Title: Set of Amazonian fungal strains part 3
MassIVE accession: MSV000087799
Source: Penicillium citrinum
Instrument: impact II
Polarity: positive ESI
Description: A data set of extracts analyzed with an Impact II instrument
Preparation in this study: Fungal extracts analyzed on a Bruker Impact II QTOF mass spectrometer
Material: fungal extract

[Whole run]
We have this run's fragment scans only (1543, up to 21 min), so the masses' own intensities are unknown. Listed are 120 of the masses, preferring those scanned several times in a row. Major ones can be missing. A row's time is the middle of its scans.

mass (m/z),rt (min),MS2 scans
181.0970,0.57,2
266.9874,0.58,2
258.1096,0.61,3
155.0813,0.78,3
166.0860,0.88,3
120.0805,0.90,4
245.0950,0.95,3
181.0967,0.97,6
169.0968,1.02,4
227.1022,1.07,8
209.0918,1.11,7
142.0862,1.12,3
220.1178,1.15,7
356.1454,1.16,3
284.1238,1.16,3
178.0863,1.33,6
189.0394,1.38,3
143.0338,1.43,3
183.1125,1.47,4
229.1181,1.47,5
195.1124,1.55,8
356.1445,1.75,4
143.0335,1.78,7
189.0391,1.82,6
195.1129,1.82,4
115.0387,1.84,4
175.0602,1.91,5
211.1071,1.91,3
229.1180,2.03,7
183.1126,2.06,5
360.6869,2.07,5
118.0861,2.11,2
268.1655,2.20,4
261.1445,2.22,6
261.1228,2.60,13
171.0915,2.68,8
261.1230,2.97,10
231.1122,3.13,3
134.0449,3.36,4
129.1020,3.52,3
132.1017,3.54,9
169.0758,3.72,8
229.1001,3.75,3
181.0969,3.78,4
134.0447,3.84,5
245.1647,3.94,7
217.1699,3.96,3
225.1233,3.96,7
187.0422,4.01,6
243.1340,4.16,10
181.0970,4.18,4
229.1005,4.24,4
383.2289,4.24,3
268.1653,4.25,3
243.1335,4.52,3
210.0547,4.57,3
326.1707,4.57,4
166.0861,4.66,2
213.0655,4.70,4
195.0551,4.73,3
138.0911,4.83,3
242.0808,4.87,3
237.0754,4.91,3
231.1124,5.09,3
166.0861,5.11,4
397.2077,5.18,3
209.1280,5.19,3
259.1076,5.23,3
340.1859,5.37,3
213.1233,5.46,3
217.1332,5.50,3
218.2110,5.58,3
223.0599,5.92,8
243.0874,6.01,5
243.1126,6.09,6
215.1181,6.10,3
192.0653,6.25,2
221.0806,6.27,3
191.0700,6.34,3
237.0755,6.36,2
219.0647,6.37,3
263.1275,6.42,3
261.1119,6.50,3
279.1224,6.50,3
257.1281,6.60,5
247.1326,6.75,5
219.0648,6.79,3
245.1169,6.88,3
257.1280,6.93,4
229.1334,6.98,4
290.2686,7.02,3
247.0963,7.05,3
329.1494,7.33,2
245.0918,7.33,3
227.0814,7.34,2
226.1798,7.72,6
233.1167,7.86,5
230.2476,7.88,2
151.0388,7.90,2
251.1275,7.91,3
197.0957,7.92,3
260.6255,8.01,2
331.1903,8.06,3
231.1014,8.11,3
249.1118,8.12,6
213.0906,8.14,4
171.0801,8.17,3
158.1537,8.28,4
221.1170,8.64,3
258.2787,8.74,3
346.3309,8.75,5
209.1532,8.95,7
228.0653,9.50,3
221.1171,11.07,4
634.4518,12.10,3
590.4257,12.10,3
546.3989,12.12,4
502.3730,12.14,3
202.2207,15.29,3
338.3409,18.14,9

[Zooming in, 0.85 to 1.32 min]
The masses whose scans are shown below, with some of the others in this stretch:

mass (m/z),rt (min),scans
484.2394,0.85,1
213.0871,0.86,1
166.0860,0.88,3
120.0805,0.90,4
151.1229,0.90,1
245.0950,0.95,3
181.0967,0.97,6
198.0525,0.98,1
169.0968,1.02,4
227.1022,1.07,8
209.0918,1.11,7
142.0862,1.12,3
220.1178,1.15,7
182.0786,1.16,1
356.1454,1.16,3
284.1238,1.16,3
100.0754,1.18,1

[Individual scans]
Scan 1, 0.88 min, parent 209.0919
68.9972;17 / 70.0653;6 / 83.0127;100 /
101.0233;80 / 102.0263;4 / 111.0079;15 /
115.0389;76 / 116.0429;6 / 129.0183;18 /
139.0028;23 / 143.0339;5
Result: Best ion formula, uncertain: C10H13N2O3+. Confidence 0.84. Likely class: Carboxylic acids and derivatives.
Peak assignments:
- m/z 68.9972 C3HO2+
- m/z 70.0653 C4H8N+
- m/z 83.0127 C4H3O2+
- m/z 101.0233 C4H5O3+
- m/z 111.0079 C5H3O3+ (loss of C5H10N2)
- m/z 115.0389 C5H7O3+ (loss of C5H6N2)

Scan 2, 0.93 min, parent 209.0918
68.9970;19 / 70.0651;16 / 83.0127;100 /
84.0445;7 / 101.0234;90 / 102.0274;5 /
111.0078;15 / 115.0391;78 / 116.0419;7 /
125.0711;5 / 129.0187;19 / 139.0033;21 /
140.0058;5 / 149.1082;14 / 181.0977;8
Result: Best ion formula, uncertain: C10H13N2O3+. Confidence 0.84. Likely class: Carboxylic acids and derivatives.
Peak assignments:
- m/z 68.9970 C3HO2+
- m/z 70.0651 C4H8N+
- m/z 83.0127 C4H3O2+
- m/z 84.0445 C4H6NO+
- m/z 101.0234 C4H5O3+
- m/z 111.0078 C5H3O3+ (loss of C5H10N2)
- m/z 115.0391 C5H7O3+ (loss of C5H6N2)
- m/z 125.0711 C6H9N2O+ (loss of C4H4O2)
- m/z 181.0977 C9H13N2O2+ (loss of CO)

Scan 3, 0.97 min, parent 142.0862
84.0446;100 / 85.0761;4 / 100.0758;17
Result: The ion is C7H12NO2+. Confidence 1.00.
Peak assignments:
- m/z 84.0446 C4H6NO+ (loss of C3H6O)
- m/z 100.0758 C5H10NO+ (loss of C2H2O)

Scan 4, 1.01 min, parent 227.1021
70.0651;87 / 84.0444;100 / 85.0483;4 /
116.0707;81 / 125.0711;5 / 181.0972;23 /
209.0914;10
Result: PyroGlu-Pro, C10H14N2O4, [M+H]+, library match (level 2). SMILES N1(C(=O)C2CCC(=O)N2)CCCC1C(=O)O. Compound class: Organic acids and derivatives / Carboxylic acids and derivatives.
Peak assignments:
- m/z 70.0651 C4H8N+ pyrrolinium (proline/pyrrolidine immonium)
- m/z 84.0444 C4H6NO+ (*C1CCC(=O)N1)
- m/z 116.0707 C5H10NO2+
- m/z 181.0972 C9H13N2O2+ (loss of CH2O2)
- m/z 209.0914 C10H13N2O3+ (loss of H2O)

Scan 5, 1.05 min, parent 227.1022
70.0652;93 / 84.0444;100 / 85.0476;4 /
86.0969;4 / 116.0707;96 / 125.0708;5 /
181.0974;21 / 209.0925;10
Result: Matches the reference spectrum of PyroGlu-Pro. Formula C10H14N2O4, ion [M+H]+, structure O=C1CCC(C(=O)N2CCCC2C(=O)O)N1. (Carboxylic acids and derivatives).
Peak assignments:
- m/z 70.0652 C4H8N+ pyrrolinium (proline/pyrrolidine immonium)
- m/z 84.0444 C4H6NO+ (*C1CCC(=O)N1)
- m/z 86.0969 C5H12N+
- m/z 116.0707 C5H10NO2+
- m/z 181.0974 C9H13N2O2+ (loss of CH2O2)
- m/z 209.0925 C10H13N2O3+ (loss of H2O)

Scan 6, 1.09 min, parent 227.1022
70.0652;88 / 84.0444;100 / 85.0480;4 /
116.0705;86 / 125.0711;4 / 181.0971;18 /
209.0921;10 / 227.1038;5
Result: Putatively PyroGlu-Pro (C10H14N2O4, [M+H]+): O=C1CCC(C(=O)N2CCCC2C(=O)O)N1. Compound class: Organic acids and derivatives > Carboxylic acids and derivatives.
Peak assignments:
- m/z 70.0652 C4H8N+ pyrrolinium (proline/pyrrolidine immonium)
- m/z 84.0444 C4H6NO+ (*C1CCC(=O)N1)
- m/z 116.0705 C5H10NO2+
- m/z 181.0971 C9H13N2O2+ (loss of CH2O2)
- m/z 209.0921 C10H13N2O3+ (loss of H2O)
- m/z 227.1038 C10H15N2O4+ (precursor)

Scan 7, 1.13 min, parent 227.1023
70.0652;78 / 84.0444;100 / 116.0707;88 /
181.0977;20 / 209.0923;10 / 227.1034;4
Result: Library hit: PyroGlu-Pro; C10H14N2O4; [M+H]+; O=C1CCC(C(=O)N2CCCC2C(=O)O)N1. (Organic acids and derivatives > Carboxylic acids and derivatives).
Peak assignments:
- m/z 70.0652 C4H8N+ pyrrolinium (proline/pyrrolidine immonium)
- m/z 84.0444 C4H6NO+ (*C1CCC(=O)N1)
- m/z 116.0707 C5H10NO2+
- m/z 181.0977 C9H13N2O2+ (loss of CH2O2)
- m/z 209.0923 C10H13N2O3+ (loss of H2O)
- m/z 227.1034 C10H15N2O4+ (precursor)

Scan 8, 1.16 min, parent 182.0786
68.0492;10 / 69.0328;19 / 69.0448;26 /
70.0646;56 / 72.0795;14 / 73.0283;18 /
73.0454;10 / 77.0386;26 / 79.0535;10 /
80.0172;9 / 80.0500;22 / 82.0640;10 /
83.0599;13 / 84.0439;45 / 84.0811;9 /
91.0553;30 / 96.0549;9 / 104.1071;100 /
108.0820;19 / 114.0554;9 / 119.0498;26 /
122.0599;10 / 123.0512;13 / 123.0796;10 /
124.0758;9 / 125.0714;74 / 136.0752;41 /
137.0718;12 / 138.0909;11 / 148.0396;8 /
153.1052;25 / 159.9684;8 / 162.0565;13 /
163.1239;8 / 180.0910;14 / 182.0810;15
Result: By mass alone: 125.0714 C6H9N2O+, 114.0554 C5H8NO2+, 84.0811 C5H10N+, 84.0439 C4H6NO+, 79.0535 C6H7+, 73.0283 C3H5O2+, 70.0646 C4H8N+, 68.0492 C4H6N+. Commonly read as 84.0439 (glutamate or glutamine fragment), 70.0646 (proline immonium), though other structures fit.

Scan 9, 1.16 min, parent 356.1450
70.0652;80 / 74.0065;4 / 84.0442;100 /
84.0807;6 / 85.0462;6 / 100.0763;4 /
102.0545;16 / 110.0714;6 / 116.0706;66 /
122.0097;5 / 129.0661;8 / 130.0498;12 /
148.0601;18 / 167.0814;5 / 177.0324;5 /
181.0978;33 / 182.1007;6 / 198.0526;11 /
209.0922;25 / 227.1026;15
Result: Ion C15H22N3O7+, likely [M+H]+ of C15H21N3O7; structure open. Confidence 0.80.
Peak assignments:
- m/z 70.0652 C4H8N+
- m/z 84.0442 C4H6NO+
- m/z 84.0807 C5H10N+
- m/z 100.0763 C5H10NO+
- m/z 102.0545 C4H8NO2+
- m/z 110.0714 C5H8N3+
- m/z 116.0706 C5H10NO2+
- m/z 129.0661 C5H9N2O2+
- m/z 130.0498 C5H8NO3+
- m/z 148.0601 C5H10NO4+
- m/z 167.0814 C8H11N2O2+
- m/z 181.0978 C9H13N2O2+
- m/z 198.0526 C9H10O5+•
- m/z 209.0922 C10H13N2O3+
- m/z 227.1026 C10H15N2O4+
Ranked candidates:
- Glu-Glu-Pro, NC(CCC(=O)O)C(=O)NC(CCC(=O)O)C(=O)N1CCCC1C(=O)O as [M+H-H2O]+ (13%)
- O=C(O)CCC(NC(=O)C1CCC(=O)N1)C(=O)N1CCCC1C(=O)O as [M+H]+ (in silico) (7%)
- other (80%)

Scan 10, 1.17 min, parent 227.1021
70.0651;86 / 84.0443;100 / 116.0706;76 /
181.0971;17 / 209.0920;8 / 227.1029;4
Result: Level 2: PyroGlu-Pro | C10H14N2O4 | [M+H]+ | C1(C(=O)N2CCCC2C(=O)O)CCC(=O)N1. Belongs to Organic acids and derivatives / Carboxylic acids and derivatives.
Peak assignments:
- m/z 70.0651 C4H8N+ pyrrolinium (proline/pyrrolidine immonium)
- m/z 84.0443 C4H6NO+ (*C1CCC(=O)N1)
- m/z 116.0706 C5H10NO2+
- m/z 181.0971 C9H13N2O2+ (loss of CH2O2)
- m/z 209.0920 C10H13N2O3+ (loss of H2O)
- m/z 227.1029 C10H15N2O4+ (precursor)

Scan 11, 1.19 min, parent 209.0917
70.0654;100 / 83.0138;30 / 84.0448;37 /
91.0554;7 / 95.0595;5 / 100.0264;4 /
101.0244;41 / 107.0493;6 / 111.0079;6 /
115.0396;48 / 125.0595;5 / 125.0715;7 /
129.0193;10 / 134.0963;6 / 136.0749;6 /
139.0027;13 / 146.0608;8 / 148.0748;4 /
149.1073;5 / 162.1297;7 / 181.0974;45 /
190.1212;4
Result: Ion C10H13N2O3+, likely [M+H]+ of C10H12N2O3; structure open. Confidence 0.82.
Peak assignments:
- m/z 70.0654 C4H8N+
- m/z 83.0138 C4H3O2+
- m/z 84.0448 C4H6NO+
- m/z 95.0595 C5H7N2+
- m/z 101.0244 C4H5O3+
- m/z 107.0493 C7H7O+
- m/z 111.0079 C5H3O3+ (loss of C5H10N2)
- m/z 115.0396 C5H7O3+ (loss of C5H6N2)
- m/z 125.0595 C7H9O2+ (loss of C3H4N2O)
- m/z 125.0715 C6H9N2O+ (loss of C4H4O2)
- m/z 134.0963 C9H12N+ (loss of CHNO3)
- m/z 136.0749 C8H10NO+ (loss of C2H3NO2)
- m/z 146.0608 C9H8NO+ (loss of CH5NO2)
- m/z 148.0748 C9H10NO+ (loss of CH3NO2)
- m/z 181.0974 C9H13N2O2+ (loss of CO)

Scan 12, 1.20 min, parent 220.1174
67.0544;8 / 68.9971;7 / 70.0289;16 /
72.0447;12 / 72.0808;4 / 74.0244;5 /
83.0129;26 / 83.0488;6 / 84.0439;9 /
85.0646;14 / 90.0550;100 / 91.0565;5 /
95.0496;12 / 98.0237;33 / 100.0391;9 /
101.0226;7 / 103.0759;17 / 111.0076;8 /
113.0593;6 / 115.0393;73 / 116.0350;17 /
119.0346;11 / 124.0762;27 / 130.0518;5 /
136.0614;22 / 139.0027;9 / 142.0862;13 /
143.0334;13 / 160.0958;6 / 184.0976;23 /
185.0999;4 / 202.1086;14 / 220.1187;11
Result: Level 3: C9H17NO5 | [M+H]+ | pantothenic acid or isomer | CC(C)(CO)C(O)C(=O)NCCC(=O)O. Compound class: Organic oxygen compounds / Organooxygen compounds.
Peak assignments:
- m/z 67.0544 C5H7+
- m/z 70.0289 C3H4NO+
- m/z 72.0447 C3H6NO+
- m/z 74.0244 C2H4NO2+
- m/z 83.0488 C5H7O+
- m/z 85.0646 C5H9O+
- m/z 90.0550 C3H8NO2+
- m/z 95.0496 C6H7O+
- m/z 98.0237 C4H4NO2+
- m/z 100.0391 C4H6NO2+
- m/z 103.0759 C5H11O2+
- m/z 113.0593 C6H9O2+
- m/z 116.0350 C4H6NO3+
- m/z 124.0762 C7H10NO+
- m/z 142.0862 C7H12NO2+ (loss of C2H6O3)
- m/z 184.0976 C9H14NO3+ (loss of 2 H2O)
- m/z 202.1086 C9H16NO4+ (loss of H2O)
- m/z 220.1187 C9H18NO5+ (precursor)

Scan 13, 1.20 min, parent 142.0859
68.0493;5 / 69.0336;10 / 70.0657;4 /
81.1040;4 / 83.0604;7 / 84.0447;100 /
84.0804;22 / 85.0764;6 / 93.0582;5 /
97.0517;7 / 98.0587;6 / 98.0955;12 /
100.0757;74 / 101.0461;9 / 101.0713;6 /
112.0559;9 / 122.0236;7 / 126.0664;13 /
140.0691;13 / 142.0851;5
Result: The ion is C7H12NO2+. Confidence 0.98.
Peak assignments:
- m/z 68.0493 C4H6N+ (loss of C3H6O2)
- m/z 69.0336 C4H5O+ (loss of C3H7NO)
- m/z 70.0657 C4H8N+ (loss of C3H4O2)
- m/z 84.0447 C4H6NO+ (loss of C3H6O)
- m/z 84.0804 C5H10N+ (loss of C2H2O2)
- m/z 98.0955 C6H12N+ (loss of CO2)
- m/z 100.0757 C5H10NO+ (loss of C2H2O)
- m/z 142.0851 C7H12NO2+ (precursor)

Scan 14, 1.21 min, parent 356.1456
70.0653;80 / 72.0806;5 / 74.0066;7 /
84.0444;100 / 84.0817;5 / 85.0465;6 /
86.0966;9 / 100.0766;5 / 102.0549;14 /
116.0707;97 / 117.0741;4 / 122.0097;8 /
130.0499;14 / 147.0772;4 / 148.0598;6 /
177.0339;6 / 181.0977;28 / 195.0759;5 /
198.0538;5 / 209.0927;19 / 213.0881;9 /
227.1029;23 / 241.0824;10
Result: Ion C15H22N3O7+, likely [M+H]+ of C15H21N3O7; structure open. Confidence 0.80.
Peak assignments:
- m/z 70.0653 C4H8N+
- m/z 72.0806 C4H10N+
- m/z 84.0444 C4H6NO+
- m/z 84.0817 C5H10N+
- m/z 86.0966 C5H12N+
- m/z 100.0766 C5H10NO+
- m/z 102.0549 C4H8NO2+
- m/z 116.0707 C5H10NO2+
- m/z 130.0499 C5H8NO3+
- m/z 147.0772 C5H11N2O3+
- m/z 148.0598 C5H10NO4+
- m/z 181.0977 C9H13N2O2+
- m/z 195.0759 C9H11N2O3+
- m/z 198.0538 C12H8NO2+
- m/z 209.0927 C10H13N2O3+
- m/z 213.0881 C9H13N2O4+
- m/z 227.1029 C10H15N2O4+
- m/z 241.0824 C10H13N2O5+
Ranked candidates:
- Glu-Glu-Pro, NC(CCC(=O)O)C(=O)NC(CCC(=O)O)C(=O)N1CCCC1C(=O)O as [M+H-H2O]+ (13%)
- O=C(O)CCC(NC(=O)C1CCC(=O)N1)C(=O)N1CCCC1C(=O)O as [M+H]+ (in silico) (7%)
- other (80%)

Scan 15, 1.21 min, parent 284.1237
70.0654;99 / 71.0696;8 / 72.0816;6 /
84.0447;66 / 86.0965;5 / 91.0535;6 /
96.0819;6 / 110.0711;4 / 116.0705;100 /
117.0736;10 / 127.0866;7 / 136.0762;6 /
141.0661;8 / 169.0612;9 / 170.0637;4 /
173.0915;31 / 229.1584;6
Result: Ion C12H18N3O5+, likely [M+H]+ of C12H17N3O5; structure open. Confidence 0.85.
Peak assignments:
- m/z 70.0654 C4H8N+
- m/z 72.0816 C4H10N+
- m/z 84.0447 C4H6NO+
- m/z 86.0965 C5H12N+
- m/z 91.0535 C7H7+
- m/z 110.0711 C5H8N3+
- m/z 116.0705 C5H10NO2+
- m/z 127.0866 C6H11N2O+
- m/z 136.0762 C8H10NO+
- m/z 141.0661 C6H9N2O2+
- m/z 169.0612 C7H9N2O3+
- m/z 173.0915 C7H13N2O3+
Ranked candidates:
- O=C1CCC(C(=O)NCC(=O)N2CCCC2C(=O)O)N1 as [M+H]+ (52%)
- Glu-Gly-Pro, NC(CCC(=O)O)C(=O)NCC(=O)N1CCCC1C(=O)O as [M+H-H2O]+ (4%)
- other (44%)

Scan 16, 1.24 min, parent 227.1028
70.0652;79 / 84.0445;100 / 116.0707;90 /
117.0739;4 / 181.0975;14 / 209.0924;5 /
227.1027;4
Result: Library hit: PyroGlu-Pro; C10H14N2O4; [M+H]+; O=C1CCC(C(=O)N2CCCC2C(=O)O)N1. Belongs to Organic acids and derivatives / Carboxylic acids and derivatives.
Peak assignments:
- m/z 70.0652 C4H8N+ pyrrolinium (proline/pyrrolidine immonium)
- m/z 84.0445 C4H6NO+ (*C1CCC(=O)N1)
- m/z 116.0707 C5H10NO2+
- m/z 181.0975 C9H13N2O2+ (loss of CH2O2)
- m/z 209.0924 C10H13N2O3+ (loss of H2O)
- m/z 227.1027 C10H15N2O4+ (precursor)

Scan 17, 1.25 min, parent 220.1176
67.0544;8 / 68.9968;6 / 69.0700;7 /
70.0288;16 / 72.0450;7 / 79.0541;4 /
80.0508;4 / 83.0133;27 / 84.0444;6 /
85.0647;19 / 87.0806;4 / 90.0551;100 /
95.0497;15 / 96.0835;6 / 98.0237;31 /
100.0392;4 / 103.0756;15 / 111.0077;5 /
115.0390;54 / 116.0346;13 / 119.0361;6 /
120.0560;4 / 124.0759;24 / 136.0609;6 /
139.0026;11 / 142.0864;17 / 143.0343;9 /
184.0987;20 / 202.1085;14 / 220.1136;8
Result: [M+H]+ of C9H17NO5. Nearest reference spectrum pantothenic acid, CC(C)(CO)C(O)C(=O)NCCC(=O)O; the fit is partial, so an isomer is as likely. Class: Organic oxygen compounds > Organooxygen compounds.
Peak assignments:
- m/z 67.0544 C5H7+
- m/z 69.0700 C5H9+
- m/z 70.0288 C3H4NO+
- m/z 72.0450 C3H6NO+
- m/z 85.0647 C5H9O+
- m/z 87.0806 C5H11O+
- m/z 90.0551 C3H8NO2+
- m/z 95.0497 C6H7O+
- m/z 98.0237 C4H4NO2+
- m/z 100.0392 C4H6NO2+
- m/z 103.0756 C5H11O2+
- m/z 116.0346 C4H6NO3+
- m/z 124.0759 C7H10NO+
- m/z 142.0864 C7H12NO2+ (loss of C2H6O3)
- m/z 202.1085 C9H16NO4+ (loss of H2O)

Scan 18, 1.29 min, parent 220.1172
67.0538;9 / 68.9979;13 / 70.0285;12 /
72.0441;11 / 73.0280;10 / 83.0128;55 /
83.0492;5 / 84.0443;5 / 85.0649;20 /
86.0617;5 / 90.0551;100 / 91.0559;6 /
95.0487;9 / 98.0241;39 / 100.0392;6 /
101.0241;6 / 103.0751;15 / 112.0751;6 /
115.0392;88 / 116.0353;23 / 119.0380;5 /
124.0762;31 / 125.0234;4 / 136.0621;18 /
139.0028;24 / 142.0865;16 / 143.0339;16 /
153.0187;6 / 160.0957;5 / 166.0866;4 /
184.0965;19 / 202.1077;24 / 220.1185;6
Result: C9H17NO5, [M+H]+: pantothenic acid or an isomer (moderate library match). CC(C)(CO)C(O)C(=O)NCCC(=O)O. (Organic oxygen compounds > Organooxygen compounds).
Peak assignments:
- m/z 67.0538 C5H7+
- m/z 70.0285 C3H4NO+
- m/z 72.0441 C3H6NO+
- m/z 73.0280 C3H5O2+
- m/z 83.0492 C5H7O+
- m/z 85.0649 C5H9O+
- m/z 90.0551 C3H8NO2+
- m/z 95.0487 C6H7O+
- m/z 98.0241 C4H4NO2+
- m/z 100.0392 C4H6NO2+
- m/z 103.0751 C5H11O2+
- m/z 112.0751 C6H10NO+
- m/z 116.0353 C4H6NO3+
- m/z 124.0762 C7H10NO+
- m/z 142.0865 C7H12NO2+ (loss of C2H6O3)
- m/z 166.0866 C9H12NO2+ (loss of 3 H2O)
- m/z 184.0965 C9H14NO3+ (loss of 2 H2O)
- m/z 202.1077 C9H16NO4+ (loss of H2O)
- m/z 220.1185 C9H18NO5+ (precursor)

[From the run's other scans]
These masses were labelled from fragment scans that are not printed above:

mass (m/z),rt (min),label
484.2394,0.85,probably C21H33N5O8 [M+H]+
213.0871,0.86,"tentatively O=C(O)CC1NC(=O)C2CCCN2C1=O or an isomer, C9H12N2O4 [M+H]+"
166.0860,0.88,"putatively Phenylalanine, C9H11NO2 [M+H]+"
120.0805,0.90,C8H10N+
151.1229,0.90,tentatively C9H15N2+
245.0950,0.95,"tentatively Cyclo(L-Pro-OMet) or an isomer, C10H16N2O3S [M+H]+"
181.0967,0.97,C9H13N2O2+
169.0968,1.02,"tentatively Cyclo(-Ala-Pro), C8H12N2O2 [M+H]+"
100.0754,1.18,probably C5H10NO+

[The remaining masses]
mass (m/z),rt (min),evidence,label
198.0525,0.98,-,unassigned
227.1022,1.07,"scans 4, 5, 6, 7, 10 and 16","putatively PyroGlu-Pro, C10H14N2O4 [M+H]+"
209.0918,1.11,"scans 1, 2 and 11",probably C10H12N2O3 [M+H]+
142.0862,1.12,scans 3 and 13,C7H12NO2+
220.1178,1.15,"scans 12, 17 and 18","tentatively pantothenic acid or an isomer, C9H17NO5 [M+H]+"
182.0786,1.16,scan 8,unassigned
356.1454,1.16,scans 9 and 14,probably C15H21N3O7 [M+H]+
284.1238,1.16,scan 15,probably C12H17N3O5 [M+H]+